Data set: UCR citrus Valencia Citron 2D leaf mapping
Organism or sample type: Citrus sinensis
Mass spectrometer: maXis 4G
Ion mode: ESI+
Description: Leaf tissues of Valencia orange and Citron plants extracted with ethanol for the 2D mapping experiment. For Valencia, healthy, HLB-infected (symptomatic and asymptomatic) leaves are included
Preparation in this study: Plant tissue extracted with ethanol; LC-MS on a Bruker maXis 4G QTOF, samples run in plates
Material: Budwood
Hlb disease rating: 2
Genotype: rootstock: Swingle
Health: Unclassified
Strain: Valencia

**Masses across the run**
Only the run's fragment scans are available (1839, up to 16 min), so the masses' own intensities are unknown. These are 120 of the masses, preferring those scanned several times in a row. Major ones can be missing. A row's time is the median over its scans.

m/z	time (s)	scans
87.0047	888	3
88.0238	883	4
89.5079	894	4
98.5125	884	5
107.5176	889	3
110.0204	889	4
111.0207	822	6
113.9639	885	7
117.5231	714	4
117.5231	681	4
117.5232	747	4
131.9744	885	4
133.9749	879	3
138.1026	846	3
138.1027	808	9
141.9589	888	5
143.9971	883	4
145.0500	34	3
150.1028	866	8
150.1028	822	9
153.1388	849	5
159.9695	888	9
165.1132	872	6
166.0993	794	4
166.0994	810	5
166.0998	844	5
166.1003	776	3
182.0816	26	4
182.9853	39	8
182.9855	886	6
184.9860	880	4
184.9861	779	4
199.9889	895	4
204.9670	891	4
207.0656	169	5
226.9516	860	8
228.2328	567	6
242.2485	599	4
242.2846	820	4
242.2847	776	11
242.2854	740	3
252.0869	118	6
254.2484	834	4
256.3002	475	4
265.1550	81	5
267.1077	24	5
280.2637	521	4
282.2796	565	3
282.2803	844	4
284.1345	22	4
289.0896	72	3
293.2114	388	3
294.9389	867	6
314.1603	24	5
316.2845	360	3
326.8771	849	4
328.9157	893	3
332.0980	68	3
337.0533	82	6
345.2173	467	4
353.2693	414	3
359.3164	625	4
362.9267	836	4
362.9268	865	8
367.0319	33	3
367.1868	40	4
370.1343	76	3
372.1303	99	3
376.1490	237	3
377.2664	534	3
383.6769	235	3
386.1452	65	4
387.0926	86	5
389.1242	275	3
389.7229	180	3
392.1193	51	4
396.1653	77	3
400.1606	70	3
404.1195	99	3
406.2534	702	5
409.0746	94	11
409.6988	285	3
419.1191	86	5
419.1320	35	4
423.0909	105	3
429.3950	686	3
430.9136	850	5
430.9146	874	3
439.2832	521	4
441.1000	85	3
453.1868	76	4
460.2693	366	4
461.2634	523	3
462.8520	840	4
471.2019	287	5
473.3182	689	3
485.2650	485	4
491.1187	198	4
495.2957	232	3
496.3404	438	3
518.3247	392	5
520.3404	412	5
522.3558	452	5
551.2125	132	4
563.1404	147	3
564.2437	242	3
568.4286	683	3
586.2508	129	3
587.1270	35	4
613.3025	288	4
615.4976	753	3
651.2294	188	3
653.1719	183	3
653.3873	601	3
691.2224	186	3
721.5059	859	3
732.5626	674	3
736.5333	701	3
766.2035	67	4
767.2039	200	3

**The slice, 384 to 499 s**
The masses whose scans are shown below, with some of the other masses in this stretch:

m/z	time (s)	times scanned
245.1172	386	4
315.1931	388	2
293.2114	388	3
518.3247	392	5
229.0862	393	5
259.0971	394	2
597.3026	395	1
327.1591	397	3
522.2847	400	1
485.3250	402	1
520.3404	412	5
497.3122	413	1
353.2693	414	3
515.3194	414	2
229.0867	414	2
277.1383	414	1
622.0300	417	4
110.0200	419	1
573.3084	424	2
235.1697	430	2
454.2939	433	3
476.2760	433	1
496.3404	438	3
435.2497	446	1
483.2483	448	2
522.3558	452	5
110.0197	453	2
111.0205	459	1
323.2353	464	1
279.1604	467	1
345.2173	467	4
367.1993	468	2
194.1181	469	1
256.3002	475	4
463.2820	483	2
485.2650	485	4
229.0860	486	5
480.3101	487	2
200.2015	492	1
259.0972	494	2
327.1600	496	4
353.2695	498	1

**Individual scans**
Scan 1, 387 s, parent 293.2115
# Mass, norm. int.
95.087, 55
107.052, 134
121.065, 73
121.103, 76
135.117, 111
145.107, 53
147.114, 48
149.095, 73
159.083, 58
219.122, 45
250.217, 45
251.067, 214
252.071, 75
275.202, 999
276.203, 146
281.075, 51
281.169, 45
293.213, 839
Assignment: Mass differences fit H2O to 275.202. Low-mass fragments fit 135.117 C10H15+, 121.065 C8H9O+.

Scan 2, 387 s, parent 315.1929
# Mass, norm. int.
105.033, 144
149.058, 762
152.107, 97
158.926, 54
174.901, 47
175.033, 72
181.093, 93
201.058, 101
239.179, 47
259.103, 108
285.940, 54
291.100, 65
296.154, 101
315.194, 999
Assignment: Tentative composition C18H28NaO3+. This ion alone may not settle the call.
Annotated peaks:
  105.033: C7H5O+
  149.058: C7H10NaO2+
  239.179: C18H23+
  315.194: C18H28NaO3+ (precursor)

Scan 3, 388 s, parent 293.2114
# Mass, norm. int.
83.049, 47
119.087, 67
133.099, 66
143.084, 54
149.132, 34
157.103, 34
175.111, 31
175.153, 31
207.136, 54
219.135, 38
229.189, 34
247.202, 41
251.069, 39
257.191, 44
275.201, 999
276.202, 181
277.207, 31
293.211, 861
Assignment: Ion C18H29O3+, likely [M+H]+ of C18H28O3; structure open.
Annotated peaks:
  83.049: C5H7O+
  257.191: C18H25O+ (2 H2O lost)
  275.201: C18H27O2+ (H2O lost)
  293.211: C18H29O3+ (precursor)

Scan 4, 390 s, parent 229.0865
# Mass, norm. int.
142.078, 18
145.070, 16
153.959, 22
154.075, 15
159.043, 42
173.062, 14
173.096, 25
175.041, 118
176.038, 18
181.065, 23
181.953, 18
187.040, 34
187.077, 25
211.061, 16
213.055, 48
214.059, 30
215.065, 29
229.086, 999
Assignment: Tentative composition C14H13O3+.

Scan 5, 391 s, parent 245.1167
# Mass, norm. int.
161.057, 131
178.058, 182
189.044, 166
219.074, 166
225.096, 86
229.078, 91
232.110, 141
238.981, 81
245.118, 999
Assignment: The ion is C15H17O3+. A better scan would help confirm this.

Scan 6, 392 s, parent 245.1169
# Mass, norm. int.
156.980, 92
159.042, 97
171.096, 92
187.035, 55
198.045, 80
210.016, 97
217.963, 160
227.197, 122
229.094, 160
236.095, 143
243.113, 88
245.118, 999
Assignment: The ion is C15H17O3+. A better scan would help confirm this.

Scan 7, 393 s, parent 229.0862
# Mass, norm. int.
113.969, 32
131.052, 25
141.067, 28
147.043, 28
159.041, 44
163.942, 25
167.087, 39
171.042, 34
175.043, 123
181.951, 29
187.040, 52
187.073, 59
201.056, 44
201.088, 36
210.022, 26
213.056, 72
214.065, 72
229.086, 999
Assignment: The ion is C14H13O3+. A better scan would help confirm this.

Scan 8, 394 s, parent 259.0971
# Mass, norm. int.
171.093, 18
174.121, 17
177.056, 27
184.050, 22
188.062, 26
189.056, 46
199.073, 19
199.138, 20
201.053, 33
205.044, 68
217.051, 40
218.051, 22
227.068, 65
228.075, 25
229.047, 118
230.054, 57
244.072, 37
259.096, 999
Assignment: The ion is C15H15O4+. A better scan would help confirm this.

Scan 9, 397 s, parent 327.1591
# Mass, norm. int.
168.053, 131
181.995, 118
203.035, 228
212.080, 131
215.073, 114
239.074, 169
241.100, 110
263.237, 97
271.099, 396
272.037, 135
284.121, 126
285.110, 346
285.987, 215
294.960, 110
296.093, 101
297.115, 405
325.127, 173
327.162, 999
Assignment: Not annotated.

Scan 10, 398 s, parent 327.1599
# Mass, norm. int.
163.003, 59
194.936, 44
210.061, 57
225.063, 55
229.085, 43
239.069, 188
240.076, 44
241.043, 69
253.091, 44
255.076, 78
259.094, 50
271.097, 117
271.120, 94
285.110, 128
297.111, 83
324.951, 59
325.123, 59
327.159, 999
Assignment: Tentative composition C20H23O4+.

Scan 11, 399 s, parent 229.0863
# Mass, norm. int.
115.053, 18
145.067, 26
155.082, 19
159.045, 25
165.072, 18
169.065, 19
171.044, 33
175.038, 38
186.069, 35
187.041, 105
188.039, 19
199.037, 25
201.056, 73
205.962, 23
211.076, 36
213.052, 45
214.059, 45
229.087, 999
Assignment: The ion is C14H13O3+.

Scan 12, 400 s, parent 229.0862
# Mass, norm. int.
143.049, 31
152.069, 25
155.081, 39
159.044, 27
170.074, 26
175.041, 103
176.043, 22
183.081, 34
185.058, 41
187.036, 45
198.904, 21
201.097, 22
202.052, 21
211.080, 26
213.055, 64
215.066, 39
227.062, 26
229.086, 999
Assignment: The ion is C14H13O3+.

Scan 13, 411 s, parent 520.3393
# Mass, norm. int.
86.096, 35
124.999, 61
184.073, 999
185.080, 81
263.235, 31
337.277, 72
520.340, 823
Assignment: Probably LPC 18:2, C26H50NO7P, as [M+H]+.
Annotated peaks:
  184.073: C5H15NO4P+
  520.340: C26H51NO7P+ (precursor)

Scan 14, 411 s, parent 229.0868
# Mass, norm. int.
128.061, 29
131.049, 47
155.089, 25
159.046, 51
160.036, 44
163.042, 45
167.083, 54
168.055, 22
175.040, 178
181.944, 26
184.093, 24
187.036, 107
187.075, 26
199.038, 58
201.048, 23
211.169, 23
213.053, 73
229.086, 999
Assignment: Tentative composition C14H13O3+.

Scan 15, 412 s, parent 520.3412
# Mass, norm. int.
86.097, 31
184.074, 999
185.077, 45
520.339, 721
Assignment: Probably LPC 18:2, C26H50NO7P, as [M+H]+.
Annotated peaks:
  184.074: C5H15NO4P+
  520.339: C26H51NO7P+ (precursor)

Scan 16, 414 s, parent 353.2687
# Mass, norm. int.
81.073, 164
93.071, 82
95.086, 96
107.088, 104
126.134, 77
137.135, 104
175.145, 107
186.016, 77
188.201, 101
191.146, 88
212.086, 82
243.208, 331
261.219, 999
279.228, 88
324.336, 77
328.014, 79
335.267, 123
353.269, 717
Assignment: The ion is C21H37O4+.

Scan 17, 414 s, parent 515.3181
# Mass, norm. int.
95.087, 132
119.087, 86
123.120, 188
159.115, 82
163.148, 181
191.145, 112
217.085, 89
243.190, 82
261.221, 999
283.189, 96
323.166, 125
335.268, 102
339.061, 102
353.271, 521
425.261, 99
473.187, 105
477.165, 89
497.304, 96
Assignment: Low-mass fragments fit 163.148 C12H19+.

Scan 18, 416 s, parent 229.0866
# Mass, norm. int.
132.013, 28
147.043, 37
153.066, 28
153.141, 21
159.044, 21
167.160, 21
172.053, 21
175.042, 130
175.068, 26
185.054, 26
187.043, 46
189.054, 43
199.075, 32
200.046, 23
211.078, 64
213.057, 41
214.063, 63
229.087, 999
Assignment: The ion is C14H13O3+.

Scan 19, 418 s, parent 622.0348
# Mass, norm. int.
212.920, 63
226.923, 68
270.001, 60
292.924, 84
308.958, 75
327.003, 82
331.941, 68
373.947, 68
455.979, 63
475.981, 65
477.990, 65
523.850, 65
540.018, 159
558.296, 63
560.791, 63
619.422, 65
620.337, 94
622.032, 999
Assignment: Likely inorganic or metal-containing ion.

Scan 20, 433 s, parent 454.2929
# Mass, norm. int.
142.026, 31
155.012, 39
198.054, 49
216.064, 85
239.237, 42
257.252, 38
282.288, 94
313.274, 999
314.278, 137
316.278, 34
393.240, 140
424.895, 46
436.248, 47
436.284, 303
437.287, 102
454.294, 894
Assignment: [M+H]+ of LPE 16:0, C21H44NO7P (rule-based lipid annotation).
Annotated peaks:
  216.064: C5H15NO6P+
  239.237: C16H31O+
  313.274: C19H37O3+
  393.240: C19H38O6P+ (C2H7NO lost)
  436.284: C21H43NO6P+ (H2O lost)
  454.294: C21H45NO7P+ (precursor)

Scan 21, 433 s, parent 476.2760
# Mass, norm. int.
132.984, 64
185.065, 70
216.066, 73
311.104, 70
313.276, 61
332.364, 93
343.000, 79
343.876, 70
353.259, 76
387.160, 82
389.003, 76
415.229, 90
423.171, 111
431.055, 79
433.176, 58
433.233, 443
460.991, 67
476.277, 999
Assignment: Comes out with scan 20, and together they fit one molecule, C21H44NO7P, as [M+H]+ there and [M+Na]+ here. So this ion is probably C21H44NNaO7P+.

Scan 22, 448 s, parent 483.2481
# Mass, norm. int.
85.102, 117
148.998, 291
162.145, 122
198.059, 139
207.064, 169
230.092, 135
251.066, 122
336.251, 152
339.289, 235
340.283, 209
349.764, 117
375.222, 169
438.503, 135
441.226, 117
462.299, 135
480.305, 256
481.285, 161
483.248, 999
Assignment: Tentative composition C23H41NaO7P+. This ion alone may not settle the call.

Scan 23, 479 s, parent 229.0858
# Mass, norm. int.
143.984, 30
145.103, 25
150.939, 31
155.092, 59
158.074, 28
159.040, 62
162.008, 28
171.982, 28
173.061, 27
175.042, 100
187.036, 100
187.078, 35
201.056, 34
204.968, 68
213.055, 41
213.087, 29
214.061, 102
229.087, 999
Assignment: The ion is C14H13O3+. A better scan would help confirm this.

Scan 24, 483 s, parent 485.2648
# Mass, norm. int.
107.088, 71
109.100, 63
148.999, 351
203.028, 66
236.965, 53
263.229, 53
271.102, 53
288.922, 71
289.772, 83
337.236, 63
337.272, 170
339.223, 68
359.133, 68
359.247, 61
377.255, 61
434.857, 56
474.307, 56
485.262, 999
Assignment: Tentative composition C23H43NaO7P+. A better scan would help confirm this.

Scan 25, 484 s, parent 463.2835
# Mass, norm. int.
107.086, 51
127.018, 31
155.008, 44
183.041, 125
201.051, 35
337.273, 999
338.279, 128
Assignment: The ion is C23H44O7P+.

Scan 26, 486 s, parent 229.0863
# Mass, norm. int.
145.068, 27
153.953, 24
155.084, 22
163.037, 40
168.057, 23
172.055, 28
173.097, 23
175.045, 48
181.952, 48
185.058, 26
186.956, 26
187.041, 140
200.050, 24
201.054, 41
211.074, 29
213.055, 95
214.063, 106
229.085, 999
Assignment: The ion is C14H13O3+.

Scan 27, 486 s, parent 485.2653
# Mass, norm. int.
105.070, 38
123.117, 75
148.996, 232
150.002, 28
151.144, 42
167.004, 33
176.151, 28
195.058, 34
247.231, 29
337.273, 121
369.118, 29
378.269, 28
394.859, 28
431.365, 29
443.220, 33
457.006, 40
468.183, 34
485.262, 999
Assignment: Tentative composition C23H43NaO7P+. A better scan would help confirm this.

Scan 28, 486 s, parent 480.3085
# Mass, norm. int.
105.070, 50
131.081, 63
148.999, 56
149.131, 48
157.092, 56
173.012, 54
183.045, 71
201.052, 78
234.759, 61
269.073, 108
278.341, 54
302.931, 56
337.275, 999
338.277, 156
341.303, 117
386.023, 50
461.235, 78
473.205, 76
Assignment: Ion C23H47NO7P+, likely [M+NH4]+ of C23H43O7P; structure open.
Possible structures for C23H43O7P [M+NH4]+ (probability):
  CCCCCC=CCC=CCCCCCCCC(=O)OCC(O)COP(=O)(O)OCC (0.38)
  none of these (0.62)
Annotated peaks:
  105.070: C8H9+
  183.045: C12H7O2+
  201.052: C5H14O6P+
  337.275: C21H37O3+

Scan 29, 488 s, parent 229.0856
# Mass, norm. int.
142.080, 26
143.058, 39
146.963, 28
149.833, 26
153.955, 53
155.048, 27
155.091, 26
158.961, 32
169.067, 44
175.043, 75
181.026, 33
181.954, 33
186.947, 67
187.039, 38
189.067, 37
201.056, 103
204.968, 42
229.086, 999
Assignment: Tentative composition C14H13O3+. A better scan would help confirm this.

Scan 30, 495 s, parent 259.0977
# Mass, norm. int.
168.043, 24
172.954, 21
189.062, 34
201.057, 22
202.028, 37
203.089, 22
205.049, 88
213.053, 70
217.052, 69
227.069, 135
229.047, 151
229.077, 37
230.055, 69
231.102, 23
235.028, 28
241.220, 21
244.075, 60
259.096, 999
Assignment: The ion is C15H15O4+. A better scan would help confirm this.

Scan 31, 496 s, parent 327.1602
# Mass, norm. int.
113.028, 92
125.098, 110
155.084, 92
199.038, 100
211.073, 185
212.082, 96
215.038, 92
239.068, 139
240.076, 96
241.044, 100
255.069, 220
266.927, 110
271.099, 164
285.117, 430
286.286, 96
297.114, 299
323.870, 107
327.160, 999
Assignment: Tentative composition C20H23O4+. A better scan would help confirm this.

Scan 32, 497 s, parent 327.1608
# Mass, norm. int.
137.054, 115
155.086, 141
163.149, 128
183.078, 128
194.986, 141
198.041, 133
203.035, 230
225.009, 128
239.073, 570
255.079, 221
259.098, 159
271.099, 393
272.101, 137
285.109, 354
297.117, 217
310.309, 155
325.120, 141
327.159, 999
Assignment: Tentative composition C20H23O4+. A better scan would help confirm this. Much of the strong signal is not assigned to this ion.

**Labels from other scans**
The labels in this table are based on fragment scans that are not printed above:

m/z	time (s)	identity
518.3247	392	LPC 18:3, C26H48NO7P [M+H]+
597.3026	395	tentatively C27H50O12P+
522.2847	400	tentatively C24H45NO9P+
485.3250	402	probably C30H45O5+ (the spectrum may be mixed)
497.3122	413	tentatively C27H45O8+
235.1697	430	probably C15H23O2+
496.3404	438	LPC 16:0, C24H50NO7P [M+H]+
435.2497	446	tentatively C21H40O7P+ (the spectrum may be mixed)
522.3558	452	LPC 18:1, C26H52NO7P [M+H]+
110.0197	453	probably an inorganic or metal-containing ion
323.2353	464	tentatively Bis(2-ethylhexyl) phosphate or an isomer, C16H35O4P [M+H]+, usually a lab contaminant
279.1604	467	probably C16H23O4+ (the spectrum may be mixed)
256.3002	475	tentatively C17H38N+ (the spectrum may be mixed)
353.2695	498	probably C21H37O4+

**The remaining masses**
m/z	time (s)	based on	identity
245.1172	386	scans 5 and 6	probably C15H17O3+
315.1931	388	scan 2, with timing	probably [M+Na]+ of the molecule that gives 293.2114 (C18H28O3)
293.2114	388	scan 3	probably C18H28O3 [M+H]+
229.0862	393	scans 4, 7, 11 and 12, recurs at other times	tentatively C14H13O3+ (perhaps background, or a peak's tail)
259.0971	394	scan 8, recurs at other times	probably C15H15O4+ (perhaps background, or a peak's tail)
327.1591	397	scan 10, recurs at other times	tentatively C20H23O4+ (perhaps background, or a peak's tail)
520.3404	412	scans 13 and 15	likely LPC 18:2, C26H50NO7P [M+H]+
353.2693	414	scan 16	probably C21H37O4+
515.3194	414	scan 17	unknown
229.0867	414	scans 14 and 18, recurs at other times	tentatively C14H13O3+ (perhaps background, or a peak's tail)
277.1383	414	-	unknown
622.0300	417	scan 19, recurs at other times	probably an inorganic or metal-containing ion (perhaps background, or a peak's tail)
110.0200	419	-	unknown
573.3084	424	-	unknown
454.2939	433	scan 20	LPE 16:0, C21H44NO7P [M+H]+
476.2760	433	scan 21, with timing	probably [M+Na]+ of the molecule that gives 454.2939 (LPE 16:0)
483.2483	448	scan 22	tentatively C23H41NaO7P+
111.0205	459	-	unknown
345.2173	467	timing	probably [M+Na]+ of the molecule that gives 323.2353 (tentatively Bis(2-ethylhexyl) phosphate or an isomer), usually a lab contaminant
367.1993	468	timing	probably [M+2Na-H]+ of the molecule that gives 323.2353 (tentatively Bis(2-ethylhexyl) phosphate or an isomer), usually a lab contaminant
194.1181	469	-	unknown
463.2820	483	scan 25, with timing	probably [M+H]+ of the molecule that gives 480.3101 (C23H43O7P)
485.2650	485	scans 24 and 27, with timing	probably [M+Na]+ of the molecule that gives 480.3101 (C23H43O7P)
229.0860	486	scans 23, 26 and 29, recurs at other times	probably C14H13O3+ (perhaps background, or a peak's tail)
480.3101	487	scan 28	probably C23H43O7P [M+NH4]+
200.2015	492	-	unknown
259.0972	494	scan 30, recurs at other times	probably C15H15O4+ (perhaps background, or a peak's tail)
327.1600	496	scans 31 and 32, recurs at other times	tentatively C20H23O4+ (perhaps background, or a peak's tail)

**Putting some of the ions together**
- At 388 s, 2 masses probably come from one molecule, C18H28O3: 293.2114 [M+H]+ and 315.1931 [M+Na]+.
- At 433 s, 2 masses probably come from one molecule, LPE 16:0 (C21H44NO7P): 454.2939 [M+H]+ and 476.2760 [M+Na]+.
- At 464 s, 3 masses probably come from one molecule, tentatively Bis(2-ethylhexyl) phosphate or an isomer (C16H35O4P), usually a lab contaminant: 323.2353 [M+H]+, 345.2173 [M+Na]+ and 367.1993 [M+2Na-H]+.
- At 487 s, 3 masses probably come from one molecule, C23H43O7P: 480.3101 [M+NH4]+, 463.2820 [M+H]+ and 485.2650 [M+Na]+.